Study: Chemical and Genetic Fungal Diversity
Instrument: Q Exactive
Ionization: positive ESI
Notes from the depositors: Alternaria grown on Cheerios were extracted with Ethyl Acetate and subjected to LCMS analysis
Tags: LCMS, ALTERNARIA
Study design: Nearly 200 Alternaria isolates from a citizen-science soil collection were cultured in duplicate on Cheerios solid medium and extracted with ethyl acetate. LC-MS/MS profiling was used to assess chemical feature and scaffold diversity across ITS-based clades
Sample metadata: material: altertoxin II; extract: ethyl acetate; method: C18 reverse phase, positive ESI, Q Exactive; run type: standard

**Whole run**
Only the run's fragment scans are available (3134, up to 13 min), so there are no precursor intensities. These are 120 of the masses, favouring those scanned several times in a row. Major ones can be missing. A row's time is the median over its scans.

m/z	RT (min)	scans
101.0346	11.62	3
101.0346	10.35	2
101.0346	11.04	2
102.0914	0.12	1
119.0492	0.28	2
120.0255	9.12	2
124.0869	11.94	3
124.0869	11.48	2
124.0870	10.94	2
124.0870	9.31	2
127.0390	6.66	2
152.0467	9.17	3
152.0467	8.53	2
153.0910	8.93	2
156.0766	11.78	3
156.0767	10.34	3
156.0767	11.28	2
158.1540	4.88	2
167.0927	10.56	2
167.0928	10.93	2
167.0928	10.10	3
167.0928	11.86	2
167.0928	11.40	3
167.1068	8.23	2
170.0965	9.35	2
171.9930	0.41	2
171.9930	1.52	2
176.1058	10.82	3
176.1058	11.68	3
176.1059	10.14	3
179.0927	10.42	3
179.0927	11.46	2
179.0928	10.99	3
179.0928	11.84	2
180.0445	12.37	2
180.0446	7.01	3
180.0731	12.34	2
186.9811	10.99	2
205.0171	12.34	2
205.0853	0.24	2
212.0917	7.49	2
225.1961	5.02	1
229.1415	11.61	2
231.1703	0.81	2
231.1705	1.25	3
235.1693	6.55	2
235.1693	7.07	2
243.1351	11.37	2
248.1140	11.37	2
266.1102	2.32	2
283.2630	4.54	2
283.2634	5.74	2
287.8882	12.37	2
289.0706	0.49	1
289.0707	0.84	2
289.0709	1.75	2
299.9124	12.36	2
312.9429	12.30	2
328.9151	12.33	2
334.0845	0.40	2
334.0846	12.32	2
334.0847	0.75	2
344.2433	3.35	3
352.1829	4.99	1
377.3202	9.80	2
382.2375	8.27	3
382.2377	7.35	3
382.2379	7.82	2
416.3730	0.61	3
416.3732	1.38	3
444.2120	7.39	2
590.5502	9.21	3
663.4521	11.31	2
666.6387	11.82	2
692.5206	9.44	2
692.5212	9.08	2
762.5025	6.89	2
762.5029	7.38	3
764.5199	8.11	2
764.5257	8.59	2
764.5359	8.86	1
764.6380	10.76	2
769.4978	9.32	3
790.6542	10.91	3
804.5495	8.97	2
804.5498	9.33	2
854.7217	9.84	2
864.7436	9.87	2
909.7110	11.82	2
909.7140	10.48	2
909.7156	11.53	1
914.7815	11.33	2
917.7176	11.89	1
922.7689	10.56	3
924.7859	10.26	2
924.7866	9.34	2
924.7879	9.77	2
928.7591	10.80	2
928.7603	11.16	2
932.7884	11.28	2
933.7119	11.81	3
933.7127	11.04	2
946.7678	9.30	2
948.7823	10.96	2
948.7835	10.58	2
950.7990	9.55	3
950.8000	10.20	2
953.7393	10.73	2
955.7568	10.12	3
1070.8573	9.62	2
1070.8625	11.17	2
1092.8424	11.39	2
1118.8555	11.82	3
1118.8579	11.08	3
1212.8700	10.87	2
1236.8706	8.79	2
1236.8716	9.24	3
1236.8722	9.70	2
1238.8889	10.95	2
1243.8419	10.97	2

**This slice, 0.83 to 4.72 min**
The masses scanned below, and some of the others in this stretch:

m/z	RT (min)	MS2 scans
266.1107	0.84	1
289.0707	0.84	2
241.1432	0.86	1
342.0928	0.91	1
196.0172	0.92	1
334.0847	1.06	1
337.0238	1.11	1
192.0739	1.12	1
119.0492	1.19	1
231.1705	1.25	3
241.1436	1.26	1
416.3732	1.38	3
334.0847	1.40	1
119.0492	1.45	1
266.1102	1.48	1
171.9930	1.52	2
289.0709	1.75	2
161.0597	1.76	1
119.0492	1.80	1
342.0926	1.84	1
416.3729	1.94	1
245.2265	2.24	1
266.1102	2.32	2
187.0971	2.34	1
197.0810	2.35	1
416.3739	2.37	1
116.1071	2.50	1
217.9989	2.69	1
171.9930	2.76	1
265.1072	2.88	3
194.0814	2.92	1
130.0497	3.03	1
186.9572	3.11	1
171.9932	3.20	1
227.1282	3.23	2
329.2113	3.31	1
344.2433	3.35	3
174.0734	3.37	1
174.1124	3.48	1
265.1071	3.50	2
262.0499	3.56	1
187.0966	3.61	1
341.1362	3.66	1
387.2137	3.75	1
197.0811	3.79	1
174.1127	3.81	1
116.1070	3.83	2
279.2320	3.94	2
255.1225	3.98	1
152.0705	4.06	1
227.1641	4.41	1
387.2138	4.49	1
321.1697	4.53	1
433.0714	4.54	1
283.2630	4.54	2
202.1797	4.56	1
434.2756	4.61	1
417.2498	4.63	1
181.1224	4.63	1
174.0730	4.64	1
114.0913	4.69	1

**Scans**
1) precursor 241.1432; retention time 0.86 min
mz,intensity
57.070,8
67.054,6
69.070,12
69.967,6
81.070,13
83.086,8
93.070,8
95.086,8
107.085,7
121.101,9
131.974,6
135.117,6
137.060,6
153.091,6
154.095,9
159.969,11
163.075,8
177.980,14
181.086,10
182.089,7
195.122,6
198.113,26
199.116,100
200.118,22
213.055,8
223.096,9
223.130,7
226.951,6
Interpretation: The ion is C13H21O4+. Another ion of the same compound would help confirm this. Some main peaks are unassigned, so the spectrum may be mixed.

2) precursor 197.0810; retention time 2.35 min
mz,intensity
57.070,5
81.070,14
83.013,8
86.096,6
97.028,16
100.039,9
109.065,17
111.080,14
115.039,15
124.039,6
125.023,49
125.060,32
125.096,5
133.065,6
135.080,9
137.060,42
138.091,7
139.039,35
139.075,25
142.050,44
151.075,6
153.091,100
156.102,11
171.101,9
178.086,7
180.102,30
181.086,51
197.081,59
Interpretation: The ion is C10H13O4+.
Peak assignments:
  57.070 = C4H9+
  81.070 = C6H9+
  83.013 = C4H3O2+
  97.028 = C5H5O2+
  109.065 = C7H9O+ (C3H4O3 lost)
  111.080 = C7H11O+ (C3H2O3 lost)
  115.039 = C5H7O3+ (C5H6O lost)
  125.023 = C6H5O3+ (C4H8O lost)
  125.060 = C7H9O2+ (C3H4O2 lost)
  125.096 = C8H13O+ (C2O3 lost)
  133.065 = C9H9O+ (CH2O2 + H2O lost)
  135.080 = C9H11O+ (CH2O3 lost)
  137.060 = C8H9O2+ (C2H4O2 lost)
  139.039 = C7H7O3+ (C3H6O lost)
  139.075 = C8H11O2+ (C2H2O2 lost)
  151.075 = C9H11O2+ (CH2O2 lost)
  153.091 = C9H13O2+ (CO2 lost)
  197.081 = C10H13O4+ precursor

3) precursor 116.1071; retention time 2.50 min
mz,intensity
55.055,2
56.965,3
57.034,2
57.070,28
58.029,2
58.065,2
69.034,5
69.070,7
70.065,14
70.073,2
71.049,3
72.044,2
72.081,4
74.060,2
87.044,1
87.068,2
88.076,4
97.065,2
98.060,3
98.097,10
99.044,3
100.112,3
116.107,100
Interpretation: The ion is C6H14NO+.
Peak assignments:
  55.055 = C4H7+ (C2H7NO lost)
  57.034 = C3H5O+ (C3H9N lost)
  57.070 = C4H9+ (C2H5NO lost)
  58.029 = C2H4NO+ (C4H10 lost)
  58.065 = C3H8N+ (C3H6O lost)
  69.070 = C5H9+ (CH5NO lost)
  70.065 = C4H8N+ (C2H6O lost)
  71.049 = C4H7O+ (C2H7N lost)
  72.044 = C3H6NO+ (C3H8 lost)
  72.081 = C4H10N+ (C2H4O lost)
  74.060 = C3H8NO+ (C3H6 lost)
  88.076 = C4H10NO+ (C2H4 lost)
  98.097 = C6H12N+ (H2O lost)
  116.107 = C6H14NO+ precursor

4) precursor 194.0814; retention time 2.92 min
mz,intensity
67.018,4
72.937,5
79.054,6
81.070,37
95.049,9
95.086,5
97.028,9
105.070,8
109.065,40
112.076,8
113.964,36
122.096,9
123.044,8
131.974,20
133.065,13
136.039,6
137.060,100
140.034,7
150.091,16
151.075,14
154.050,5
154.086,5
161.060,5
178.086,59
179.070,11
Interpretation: The ion is C10H12NO3+.
Peak assignments:
  67.018 = C4H3O+
  79.054 = C6H7+
  81.070 = C6H9+
  95.049 = C6H7O+ (C4H5NO2 lost)
  95.086 = C7H11+ (C3HNO3 lost)
  97.028 = C5H5O2+ (C5H7NO lost)
  105.070 = C8H9+ (C2H3NO3 lost)
  109.065 = C7H9O+ (C3H3NO2 lost)
  112.076 = C6H10NO+ (C4H2O2 lost)
  122.096 = C8H12N+ (C2O3 lost)
  123.044 = C7H7O2+ (C3H5NO lost)
  133.065 = C9H9O+ (CH3NO2 lost)
  136.039 = C7H6NO2+ (C3H6O lost)
  137.060 = C8H9O2+ (C2H3NO lost)
  140.034 = C6H6NO3+ (C4H6 lost)
  150.091 = C9H12NO+ (CO2 lost)
  151.075 = C9H11O2+ (HNCO lost)
  154.050 = C7H8NO3+ (C3H4 lost)

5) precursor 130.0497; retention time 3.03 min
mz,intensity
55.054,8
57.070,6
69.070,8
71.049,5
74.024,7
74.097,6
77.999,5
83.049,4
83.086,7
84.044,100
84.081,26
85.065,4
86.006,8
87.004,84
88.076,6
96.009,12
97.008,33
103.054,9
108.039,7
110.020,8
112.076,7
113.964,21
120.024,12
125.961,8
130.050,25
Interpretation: The ion is C5H8NO3+.

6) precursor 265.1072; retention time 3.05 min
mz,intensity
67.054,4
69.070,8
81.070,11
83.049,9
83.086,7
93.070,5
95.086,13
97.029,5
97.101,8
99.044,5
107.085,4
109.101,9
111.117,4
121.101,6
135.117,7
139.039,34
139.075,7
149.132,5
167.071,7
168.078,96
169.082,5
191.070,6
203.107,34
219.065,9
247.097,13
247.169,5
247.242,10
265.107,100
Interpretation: The ion is C14H17O5+.
Peak assignments:
  67.054 = C5H7+
  69.070 = C5H9+
  81.070 = C6H9+
  83.049 = C5H7O+
  83.086 = C6H11+
  93.070 = C7H9+
  95.086 = C7H11+
  97.029 = C5H5O2+
  97.101 = C7H13+
  99.044 = C5H7O2+
  107.085 = C8H11+
  109.101 = C8H13+
  121.101 = C9H13+
  135.117 = C10H15+
  139.039 = C7H7O3+
  139.075 = C8H11O2+
  149.132 = C11H17+
  167.071 = C9H11O3+ (C5H6O2 lost)
  168.078 = C9H12O3+•
  191.070 = C11H11O3+ (C3H6O2 lost)
  203.107 = C13H15O2+ (CH2O3 lost)
  219.065 = C12H11O4+ (C2H6O lost)
  247.097 = C14H15O4+ (H2O lost)
  265.107 = C14H17O5+ precursor

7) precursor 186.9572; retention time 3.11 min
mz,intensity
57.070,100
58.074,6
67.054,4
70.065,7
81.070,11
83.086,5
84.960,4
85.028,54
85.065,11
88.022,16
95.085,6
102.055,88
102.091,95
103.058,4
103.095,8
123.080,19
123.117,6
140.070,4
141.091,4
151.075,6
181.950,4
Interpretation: No annotation.

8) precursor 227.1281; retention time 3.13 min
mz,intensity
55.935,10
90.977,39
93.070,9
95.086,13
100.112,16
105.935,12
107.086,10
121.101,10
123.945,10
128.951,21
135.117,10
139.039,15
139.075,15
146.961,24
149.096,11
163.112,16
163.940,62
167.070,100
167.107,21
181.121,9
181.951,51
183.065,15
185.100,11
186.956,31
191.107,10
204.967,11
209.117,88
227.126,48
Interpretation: C12H19O4+; most likely C12H18O4 as [M+H]+. No structure assigned.
Peak assignments:
  93.070 = C7H9+
  95.086 = C7H11+
  107.086 = C8H11+
  121.101 = C9H13+
  135.117 = C10H15+ (C2H4O4 lost)
  139.039 = C7H7O3+ (C5H12O lost)
  139.075 = C8H11O2+ (C4H8O2 lost)
  149.096 = C10H13O+ (C2H6O3 lost)
  163.112 = C11H15O+ (CH2O2 + H2O lost)
  167.070 = C9H11O3+ (C3H8O lost)
  167.107 = C10H15O2+ (C2H4O2 lost)
  181.121 = C11H17O2+ (CH2O2 lost)
  183.065 = C9H11O4+ (C3H8 lost)
  191.107 = C12H15O2+ (2 H2O lost)
  209.117 = C12H17O3+ (H2O lost)
  227.126 = C12H19O4+ precursor

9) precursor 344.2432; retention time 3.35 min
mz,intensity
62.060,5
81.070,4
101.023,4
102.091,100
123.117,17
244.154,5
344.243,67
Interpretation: C18H34NO5+; most likely C18H33NO5 as [M+H]+. No structure assigned. Likely class: Fatty Acyls.
Possible structures for C18H33NO5 [M+H]+ (probability):
  0.07 CCCOC(=O)CCC(=O)OC1CC(C)(C)N(CCO)C(C)(C)C1 (in silico)
  0.04 CC(C)OC(=O)CCC(=O)OC1CC(C)(C)N(CCO)C(C)(C)C1 (in silico)
  0.89 other
Peak assignments:
  62.060 = C2H8NO+
  81.070 = C6H9+
  101.023 = C4H5O3+
  102.091 = C5H12NO+
  123.117 = C9H15+
  244.154 = C12H22NO4+
  344.243 = C18H34NO5+ precursor

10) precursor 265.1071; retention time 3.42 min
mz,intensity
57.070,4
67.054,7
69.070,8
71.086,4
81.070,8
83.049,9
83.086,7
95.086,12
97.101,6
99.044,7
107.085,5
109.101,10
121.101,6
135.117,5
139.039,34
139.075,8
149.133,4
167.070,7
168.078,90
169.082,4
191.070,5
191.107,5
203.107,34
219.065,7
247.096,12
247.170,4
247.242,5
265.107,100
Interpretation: The ion is C14H17O5+.
Peak assignments:
  57.070 = C4H9+
  67.054 = C5H7+
  69.070 = C5H9+
  71.086 = C5H11+
  81.070 = C6H9+
  83.049 = C5H7O+
  83.086 = C6H11+
  95.086 = C7H11+
  97.101 = C7H13+
  99.044 = C5H7O2+
  107.085 = C8H11+
  109.101 = C8H13+
  121.101 = C9H13+
  135.117 = C10H15+
  139.039 = C7H7O3+
  139.075 = C8H11O2+
  149.133 = C11H17+
  167.070 = C9H11O3+ (C5H6O2 lost)
  168.078 = C9H12O3+•
  191.070 = C11H11O3+ (C3H6O2 lost)
  191.107 = C12H15O2+ (C2H2O3 lost)
  203.107 = C13H15O2+ (CH2O3 lost)
  219.065 = C12H11O4+ (C2H6O lost)
  247.096 = C14H15O4+ (H2O lost)
  265.107 = C14H17O5+ precursor

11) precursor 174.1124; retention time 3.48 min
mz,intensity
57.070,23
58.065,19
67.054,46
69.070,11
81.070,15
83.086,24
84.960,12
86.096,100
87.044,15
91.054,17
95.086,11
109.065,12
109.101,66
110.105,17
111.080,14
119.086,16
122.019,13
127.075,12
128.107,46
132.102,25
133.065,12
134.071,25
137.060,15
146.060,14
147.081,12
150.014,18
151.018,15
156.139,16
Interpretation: C8H16NO3+; most likely C8H15NO3 as [M+H]+. No structure assigned. Likely class: Carboxylic acids and derivatives.
Possible structures for C8H15NO3 [M+H]+ (probability):
  0.40 N-acetyl-l-leucine, CC(=O)NC(CC(C)C)C(=O)O
  0.05 N-Acetyl-allo-isoleucine, CCC(C)C(NC(C)=O)C(=O)O
  0.05 N-acetyl-d-norleucine, CCCCC(NC(C)=O)C(=O)O
  0.50 other
Peak assignments:
  57.070 = C4H9+
  58.065 = C3H8N+
  67.054 = C5H7+
  69.070 = C5H9+
  81.070 = C6H9+ (C2H7NO3 lost)
  83.086 = C6H11+ (C2H5NO3 lost)
  86.096 = C5H12N+ (C3H4O3 lost)
  87.044 = C4H7O2+ (C4H9NO lost)
  91.054 = C7H7+
  95.086 = C7H11+ (CH5NO3 lost)
  109.065 = C7H9O+
  111.080 = C7H11O+ (CH5NO2 lost)
  127.075 = C7H11O2+ (CH5NO lost)
  128.107 = C7H14NO+ (CH2O2 lost)
  132.102 = C6H14NO2+ (C2H2O lost)

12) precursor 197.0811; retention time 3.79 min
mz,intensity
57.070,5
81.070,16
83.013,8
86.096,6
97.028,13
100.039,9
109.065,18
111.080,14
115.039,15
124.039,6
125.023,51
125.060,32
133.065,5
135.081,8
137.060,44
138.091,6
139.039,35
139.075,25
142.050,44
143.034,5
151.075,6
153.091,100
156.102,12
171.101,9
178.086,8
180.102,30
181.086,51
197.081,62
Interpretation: The ion is C10H13O4+.
Peak assignments:
  57.070 = C4H9+
  81.070 = C6H9+
  83.013 = C4H3O2+
  97.028 = C5H5O2+
  109.065 = C7H9O+ (C3H4O3 lost)
  111.080 = C7H11O+ (C3H2O3 lost)
  115.039 = C5H7O3+ (C5H6O lost)
  125.023 = C6H5O3+ (C4H8O lost)
  125.060 = C7H9O2+ (C3H4O2 lost)
  133.065 = C9H9O+ (CH2O2 + H2O lost)
  135.081 = C9H11O+ (CH2O3 lost)
  137.060 = C8H9O2+ (C2H4O2 lost)
  139.039 = C7H7O3+ (C3H6O lost)
  139.075 = C8H11O2+ (C2H2O2 lost)
  143.034 = C6H7O4+ (C4H6 lost)
  151.075 = C9H11O2+ (CH2O2 lost)
  153.091 = C9H13O2+ (CO2 lost)
  197.081 = C10H13O4+ precursor

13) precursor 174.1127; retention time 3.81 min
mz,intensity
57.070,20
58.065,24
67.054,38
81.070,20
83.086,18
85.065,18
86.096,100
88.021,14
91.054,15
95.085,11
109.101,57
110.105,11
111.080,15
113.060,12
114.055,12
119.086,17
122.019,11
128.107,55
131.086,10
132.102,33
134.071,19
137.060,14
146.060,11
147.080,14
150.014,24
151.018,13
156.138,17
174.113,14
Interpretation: C8H16NO3+; most likely C8H15NO3 as [M+H]+. No structure assigned. Likely class: Carboxylic acids and derivatives.
Possible structures for C8H15NO3 [M+H]+ (probability):
  0.40 N-acetyl-l-leucine, CC(=O)NC(CC(C)C)C(=O)O
  0.05 N-Acetyl-allo-isoleucine, CCC(C)C(NC(C)=O)C(=O)O
  0.05 N-acetyl-d-norleucine, CCCCC(NC(C)=O)C(=O)O
  0.50 other
Peak assignments:
  57.070 = C4H9+
  58.065 = C3H8N+
  67.054 = C5H7+
  81.070 = C6H9+ (C2H7NO3 lost)
  83.086 = C6H11+ (C2H5NO3 lost)
  85.065 = C5H9O+ (C3H7NO2 lost)
  86.096 = C5H12N+ (C3H4O3 lost)
  91.054 = C7H7+
  95.085 = C7H11+ (CH5NO3 lost)
  111.080 = C7H11O+ (CH5NO2 lost)
  113.060 = C6H9O2+ (C2H7NO lost)
  114.055 = C5H8NO2+ (C3H8O lost)
  128.107 = C7H14NO+ (CH2O2 lost)
  132.102 = C6H14NO2+ (C2H2O lost)
  174.113 = C8H16NO3+ precursor

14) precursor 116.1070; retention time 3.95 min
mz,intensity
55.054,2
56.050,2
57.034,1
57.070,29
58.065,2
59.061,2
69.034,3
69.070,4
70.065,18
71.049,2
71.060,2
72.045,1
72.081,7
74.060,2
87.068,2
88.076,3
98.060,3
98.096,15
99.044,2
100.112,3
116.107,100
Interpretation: The ion is C6H14NO+.
Peak assignments:
  55.054 = C4H7+ (C2H7NO lost)
  56.050 = C3H6N+ (C3H8O lost)
  57.034 = C3H5O+ (C3H9N lost)
  57.070 = C4H9+ (C2H5NO lost)
  58.065 = C3H8N+ (C3H6O lost)
  69.070 = C5H9+ (CH5NO lost)
  70.065 = C4H8N+ (C2H6O lost)
  71.049 = C4H7O+ (C2H7N lost)
  72.045 = C3H6NO+ (C3H8 lost)
  72.081 = C4H10N+ (C2H4O lost)
  74.060 = C3H8NO+ (C3H6 lost)
  88.076 = C4H10NO+ (C2H4 lost)
  98.096 = C6H12N+ (H2O lost)
  116.107 = C6H14NO+ precursor

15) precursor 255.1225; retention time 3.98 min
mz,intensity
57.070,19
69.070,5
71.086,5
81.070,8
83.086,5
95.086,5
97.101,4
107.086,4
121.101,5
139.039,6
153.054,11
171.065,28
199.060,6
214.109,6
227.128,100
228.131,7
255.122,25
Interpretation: Ion formula probably C13H19O5+.
Peak assignments:
  57.070 = C4H9+
  69.070 = C5H9+
  71.086 = C5H11+
  81.070 = C6H9+
  83.086 = C6H11+
  95.086 = C7H11+
  97.101 = C7H13+
  107.086 = C8H11+
  121.101 = C9H13+
  139.039 = C7H7O3+
  153.054 = C8H9O3+
  171.065 = C8H11O4+ (C5H8O lost)
  199.060 = C9H11O5+ (C4H8 lost)
  227.128 = C12H19O4+ (CO lost)
  255.122 = C13H19O5+ precursor

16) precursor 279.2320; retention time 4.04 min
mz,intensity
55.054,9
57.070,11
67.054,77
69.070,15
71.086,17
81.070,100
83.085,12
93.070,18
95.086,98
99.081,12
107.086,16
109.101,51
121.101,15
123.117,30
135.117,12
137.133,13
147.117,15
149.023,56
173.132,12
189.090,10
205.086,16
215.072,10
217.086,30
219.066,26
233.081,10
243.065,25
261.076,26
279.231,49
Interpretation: The ion is C18H31O2+.
Peak assignments:
  55.054 = C4H7+
  57.070 = C4H9+
  67.054 = C5H7+
  69.070 = C5H9+
  71.086 = C5H11+
  81.070 = C6H9+
  83.085 = C6H11+
  93.070 = C7H9+
  95.086 = C7H11+
  99.081 = C6H11O+
  107.086 = C8H11+
  109.101 = C8H13+
  121.101 = C9H13+
  123.117 = C9H15+
  135.117 = C10H15+
  137.133 = C10H17+
  147.117 = C11H15+
  279.231 = C18H31O2+ precursor

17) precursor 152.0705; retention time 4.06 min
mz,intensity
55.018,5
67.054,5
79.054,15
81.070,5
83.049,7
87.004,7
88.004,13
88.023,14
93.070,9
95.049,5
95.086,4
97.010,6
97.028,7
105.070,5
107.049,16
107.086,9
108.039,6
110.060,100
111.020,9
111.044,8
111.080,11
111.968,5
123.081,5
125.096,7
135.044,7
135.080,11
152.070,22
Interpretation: The ion is C8H10NO2+.
Possible structures for C8H9NO2 [M+H]+ (probability):
  0.22 Acetaminophen, CC(=O)Nc1ccc(O)cc1
  0.04 3-Acetamidophenol, CC(=O)Nc1cccc(O)c1
  0.04 4-(furan-3-yl)pyrrolidin-2-one, O=C1CC(c2ccoc2)CN1
  0.70 other
Peak assignments:
  55.018 = C3H3O+ (C5H7NO lost)
  67.054 = C5H7+ (C3H3NO2 lost)
  79.054 = C6H7+ (C2H3NO2 lost)
  81.070 = C6H9+ (C2HNO2 lost)
  83.049 = C5H7O+ (C3H3NO lost)
  93.070 = C7H9+ (CHNO2 lost)
  95.049 = C6H7O+ (C2H3NO lost)
  97.028 = C5H5O2+ (C3H5N lost)
  107.049 = C7H7O+ (CH3NO lost)
  110.060 = C6H8NO+ (C2H2O lost)
  111.044 = C6H7O2+ (C2H3N lost)
  135.044 = C8H7O2+ (NH3 lost)
  152.070 = C8H10NO2+ precursor

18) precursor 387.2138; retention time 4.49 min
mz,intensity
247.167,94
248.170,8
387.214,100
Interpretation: C21H32NaO5+; most likely C21H32O5 as [M+Na]+. No structure assigned.
Possible structures for C21H32O5 [M+Na]+ (probability):
  0.22 Talarolutin B, CC1CC(=O)C2=C(O1)OC1(C)CCC3C(C)(C)C(O)CC(O)C3(C)C1C2
  0.11 Tricycloalternarene 6a, CC(CCC(O)C(C)(C)O)C1=CCC2(C)OC3=C(CC12)C(=O)CCC3O
  0.11 Tricycloalternarene E, CC(CO)CCCC(C)C1=CCC2(C)OC3=C(CC12O)C(=O)C(O)CC3
  0.08 Tricycloalternarene 6b, CC(CCC(O)C(C)(C)O)C1=CCC2(C)OC3=C(CC12)C(=O)C(O)CC3
  0.48 other
Peak assignments:
  247.167 = C14H24NaO2+
  387.214 = C21H32NaO5+ precursor

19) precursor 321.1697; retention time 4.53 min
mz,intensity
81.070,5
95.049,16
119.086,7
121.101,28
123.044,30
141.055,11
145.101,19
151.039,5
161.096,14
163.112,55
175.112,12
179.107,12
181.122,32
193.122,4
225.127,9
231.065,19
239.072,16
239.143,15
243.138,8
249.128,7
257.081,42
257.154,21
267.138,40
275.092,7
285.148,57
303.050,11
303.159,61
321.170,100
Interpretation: C18H25O5+; most likely C18H24O5 as [M+H]+. No structure assigned.
Possible structures for C18H24O5 [M+H]+ (probability):
  0.04 CC12CCC3C(CCC4(O)C(O)C(=O)C=CC34O)C1CCC2=O
  0.03 Tricycloalternarene L, CC(CCC(=O)O)C1=CCC2(C)OC3=C(CC12)C(=O)CCC3O
  0.03 Tricycloalternarene a, CC(CCC(=O)O)C1=CCC2(C)OC3=C(CC12)C(=O)C(O)CC3
  0.90 other
Peak assignments:
  81.070 = C6H9+
  95.049 = C6H7O+
  119.086 = C9H11+
  121.101 = C9H13+
  123.044 = C7H7O2+
  141.055 = C7H9O3+
  145.101 = C11H13+
  151.039 = C8H7O3+
  161.096 = C11H13O+
  163.112 = C11H15O+
  175.112 = C12H15O+
  179.107 = C11H15O2+
  181.122 = C11H17O2+
  193.122 = C12H17O2+
  225.127 = C16H17O+
  239.143 = C17H19O+
  243.138 = C16H19O2+ (C2H6O3 lost)
  249.128 = C18H17O+
  257.154 = C17H21O2+ (CH2O2 + H2O lost)
  267.138 = C18H19O2+ (3 H2O lost)
  285.148 = C18H21O3+ (2 H2O lost)
  303.159 = C18H23O4+ (H2O lost)
  321.170 = C18H25O5+ precursor

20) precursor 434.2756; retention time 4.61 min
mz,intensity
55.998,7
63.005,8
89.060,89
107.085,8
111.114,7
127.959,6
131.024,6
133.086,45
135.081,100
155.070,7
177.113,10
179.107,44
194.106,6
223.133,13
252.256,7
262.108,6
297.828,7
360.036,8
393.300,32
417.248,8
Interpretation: C21H40NO8+; most likely C21H36O8 as [M+NH4]+. No structure assigned.
Peak assignments:
  89.060 = C4H9O2+
  107.085 = C8H11+
  133.086 = C6H13O3+
  135.081 = C9H11O+
  155.070 = C8H11O3+
  177.113 = C8H17O4+
  179.107 = C11H15O2+
  223.133 = C13H19O3+
  417.248 = C21H37O8+ (NH3 lost)

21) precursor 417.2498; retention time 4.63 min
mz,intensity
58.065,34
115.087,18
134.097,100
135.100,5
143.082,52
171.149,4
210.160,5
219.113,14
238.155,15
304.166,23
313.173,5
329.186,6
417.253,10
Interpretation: Elutes with scan 20, and the two masses fit one molecule, C21H36O8, as [M+NH4]+ there and [M+H]+ here. Going by this scan only: C22H33N4O4+; most likely C22H32N4O4 as [M+H]+. No structure assigned. Likely class: Carboxylic acids and derivatives.
Possible structures for C22H32N4O4 [M+H]+ (probability):
  0.14 CC(C)CC1N=C(O)C(C)N(C)C(=O)CN=C(O)C(Cc2ccccc2)N(C)C1=O
  0.03 CC(C)CC1NC(=O)C(Cc2ccccc2)N(C)C(=O)CNC(=O)C(C)N(C)C1=O (in silico)
  0.83 other
Peak assignments:
  58.065 = C3H8N+
  115.087 = C5H11N2O+
  134.097 = C9H12N+
  143.082 = C6H11N2O2+
  171.149 = C9H19N2O+
  210.160 = C11H20N3O+
  219.113 = C12H15N2O2+
  238.155 = C12H20N3O2+
  304.166 = C16H22N3O3+
  329.186 = C19H25N2O3+ (C3H8N2O lost)
  417.253 = C22H33N4O4+ precursor

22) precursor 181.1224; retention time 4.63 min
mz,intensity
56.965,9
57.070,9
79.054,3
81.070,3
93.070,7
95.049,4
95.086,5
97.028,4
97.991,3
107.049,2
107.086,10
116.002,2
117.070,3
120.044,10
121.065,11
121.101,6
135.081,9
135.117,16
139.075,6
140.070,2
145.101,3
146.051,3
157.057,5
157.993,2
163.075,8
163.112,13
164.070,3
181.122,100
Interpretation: The ion is C11H17O2+.
Peak assignments:
  57.070 = C4H9+
  79.054 = C6H7+
  81.070 = C6H9+
  93.070 = C7H9+ (C4H8O2 lost)
  95.049 = C6H7O+ (C5H10O lost)
  95.086 = C7H11+ (C4H6O2 lost)
  97.028 = C5H5O2+ (C6H12 lost)
  107.049 = C7H7O+ (C4H10O lost)
  107.086 = C8H11+ (C3H6O2 lost)
  117.070 = C9H9+
  121.065 = C8H9O+ (C3H8O lost)
  121.101 = C9H13+ (C2H4O2 lost)
  135.081 = C9H11O+ (C2H6O lost)
  135.117 = C10H15+ (CH2O2 lost)
  139.075 = C8H11O2+ (C3H6 lost)
  145.101 = C11H13+ (2 H2O lost)
  163.112 = C11H15O+ (H2O lost)
  181.122 = C11H17O2+ precursor

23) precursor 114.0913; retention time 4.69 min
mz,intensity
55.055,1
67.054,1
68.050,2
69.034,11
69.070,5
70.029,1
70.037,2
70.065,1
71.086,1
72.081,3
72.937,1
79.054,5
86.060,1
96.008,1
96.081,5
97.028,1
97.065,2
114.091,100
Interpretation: The ion is C6H12NO+.
Peak assignments:
  55.055 = C4H7+ (C2H5NO lost)
  67.054 = C5H7+ (CH5NO lost)
  68.050 = C4H6N+ (C2H6O lost)
  69.034 = C4H5O+ (C2H7N lost)
  69.070 = C5H9+ (CH3NO lost)
  70.029 = C3H4NO+ (C3H8 lost)
  70.065 = C4H8N+ (C2H4O lost)
  71.086 = C5H11+ (HNCO lost)
  72.081 = C4H10N+ (C2H2O lost)
  79.054 = C6H7+ (H2O + NH3 lost)
  86.060 = C4H8NO+ (C2H4 lost)
  96.081 = C6H10N+ (H2O lost)
  97.065 = C6H9O+ (NH3 lost)
  114.091 = C6H12NO+ precursor

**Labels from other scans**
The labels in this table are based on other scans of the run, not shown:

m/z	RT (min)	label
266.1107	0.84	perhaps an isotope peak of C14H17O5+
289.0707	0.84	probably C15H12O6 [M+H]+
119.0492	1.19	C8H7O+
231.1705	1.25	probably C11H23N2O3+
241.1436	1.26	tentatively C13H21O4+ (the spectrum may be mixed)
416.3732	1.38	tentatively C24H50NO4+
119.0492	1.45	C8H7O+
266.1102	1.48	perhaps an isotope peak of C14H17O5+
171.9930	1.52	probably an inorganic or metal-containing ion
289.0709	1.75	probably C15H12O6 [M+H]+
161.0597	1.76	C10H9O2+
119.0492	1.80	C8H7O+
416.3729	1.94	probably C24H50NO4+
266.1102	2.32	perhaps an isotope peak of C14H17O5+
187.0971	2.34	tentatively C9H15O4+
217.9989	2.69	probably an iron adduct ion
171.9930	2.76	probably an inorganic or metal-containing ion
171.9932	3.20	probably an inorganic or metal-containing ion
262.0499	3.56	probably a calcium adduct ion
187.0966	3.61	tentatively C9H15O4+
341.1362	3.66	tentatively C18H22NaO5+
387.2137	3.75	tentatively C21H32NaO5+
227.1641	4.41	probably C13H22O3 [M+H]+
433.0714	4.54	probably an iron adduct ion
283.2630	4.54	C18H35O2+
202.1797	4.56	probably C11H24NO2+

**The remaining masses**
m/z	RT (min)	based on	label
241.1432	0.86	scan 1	probably C13H21O4+ (the spectrum may be mixed)
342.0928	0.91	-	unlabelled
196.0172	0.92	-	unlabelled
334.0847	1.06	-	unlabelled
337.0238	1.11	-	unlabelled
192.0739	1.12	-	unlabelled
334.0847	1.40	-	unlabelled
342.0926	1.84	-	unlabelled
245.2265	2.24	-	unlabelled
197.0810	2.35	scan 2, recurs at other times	C10H13O4+ (perhaps background, or a peak's tail)
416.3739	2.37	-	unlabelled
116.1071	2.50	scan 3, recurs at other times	C6H14NO+ (perhaps background, or a peak's tail)
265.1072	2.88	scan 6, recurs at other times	C14H17O5+ (perhaps background, or a peak's tail)
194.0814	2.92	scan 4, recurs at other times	C10H12NO3+ (perhaps background, or a peak's tail)
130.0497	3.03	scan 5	probably C5H8NO3+
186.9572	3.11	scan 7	unlabelled
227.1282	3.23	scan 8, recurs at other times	probably C12H18O4 [M+H]+ (perhaps background, or a peak's tail)
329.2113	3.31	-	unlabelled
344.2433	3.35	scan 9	probably C18H33NO5 [M+H]+
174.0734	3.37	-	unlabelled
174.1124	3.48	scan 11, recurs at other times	probably C8H15NO3 [M+H]+ (perhaps background, or a peak's tail)
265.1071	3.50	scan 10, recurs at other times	C14H17O5+ (perhaps background, or a peak's tail)
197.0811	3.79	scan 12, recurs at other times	C10H13O4+ (perhaps background, or a peak's tail)
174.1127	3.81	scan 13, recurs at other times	probably C8H15NO3 [M+H]+ (perhaps background, or a peak's tail)
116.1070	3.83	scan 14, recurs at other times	C6H14NO+ (perhaps background, or a peak's tail)
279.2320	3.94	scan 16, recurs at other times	C18H31O2+ (perhaps background, or a peak's tail)
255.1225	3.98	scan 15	tentatively C13H19O5+
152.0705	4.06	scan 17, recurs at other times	C8H10NO2+ (perhaps background, or a peak's tail)
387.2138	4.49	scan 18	probably C21H32O5 [M+Na]+
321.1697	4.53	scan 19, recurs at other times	probably C18H24O5 [M+H]+ (perhaps background, or a peak's tail)
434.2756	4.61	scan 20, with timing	probably C21H36O8 [M+NH4]+, though it may just be [M+NH4]+ of the molecule that gives 417.2498 (C22H32N4O4)
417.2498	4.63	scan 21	probably C22H32N4O4 [M+H]+
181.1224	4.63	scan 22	C11H17O2+
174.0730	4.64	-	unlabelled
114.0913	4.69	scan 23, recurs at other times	C6H12NO+ (perhaps background, or a peak's tail)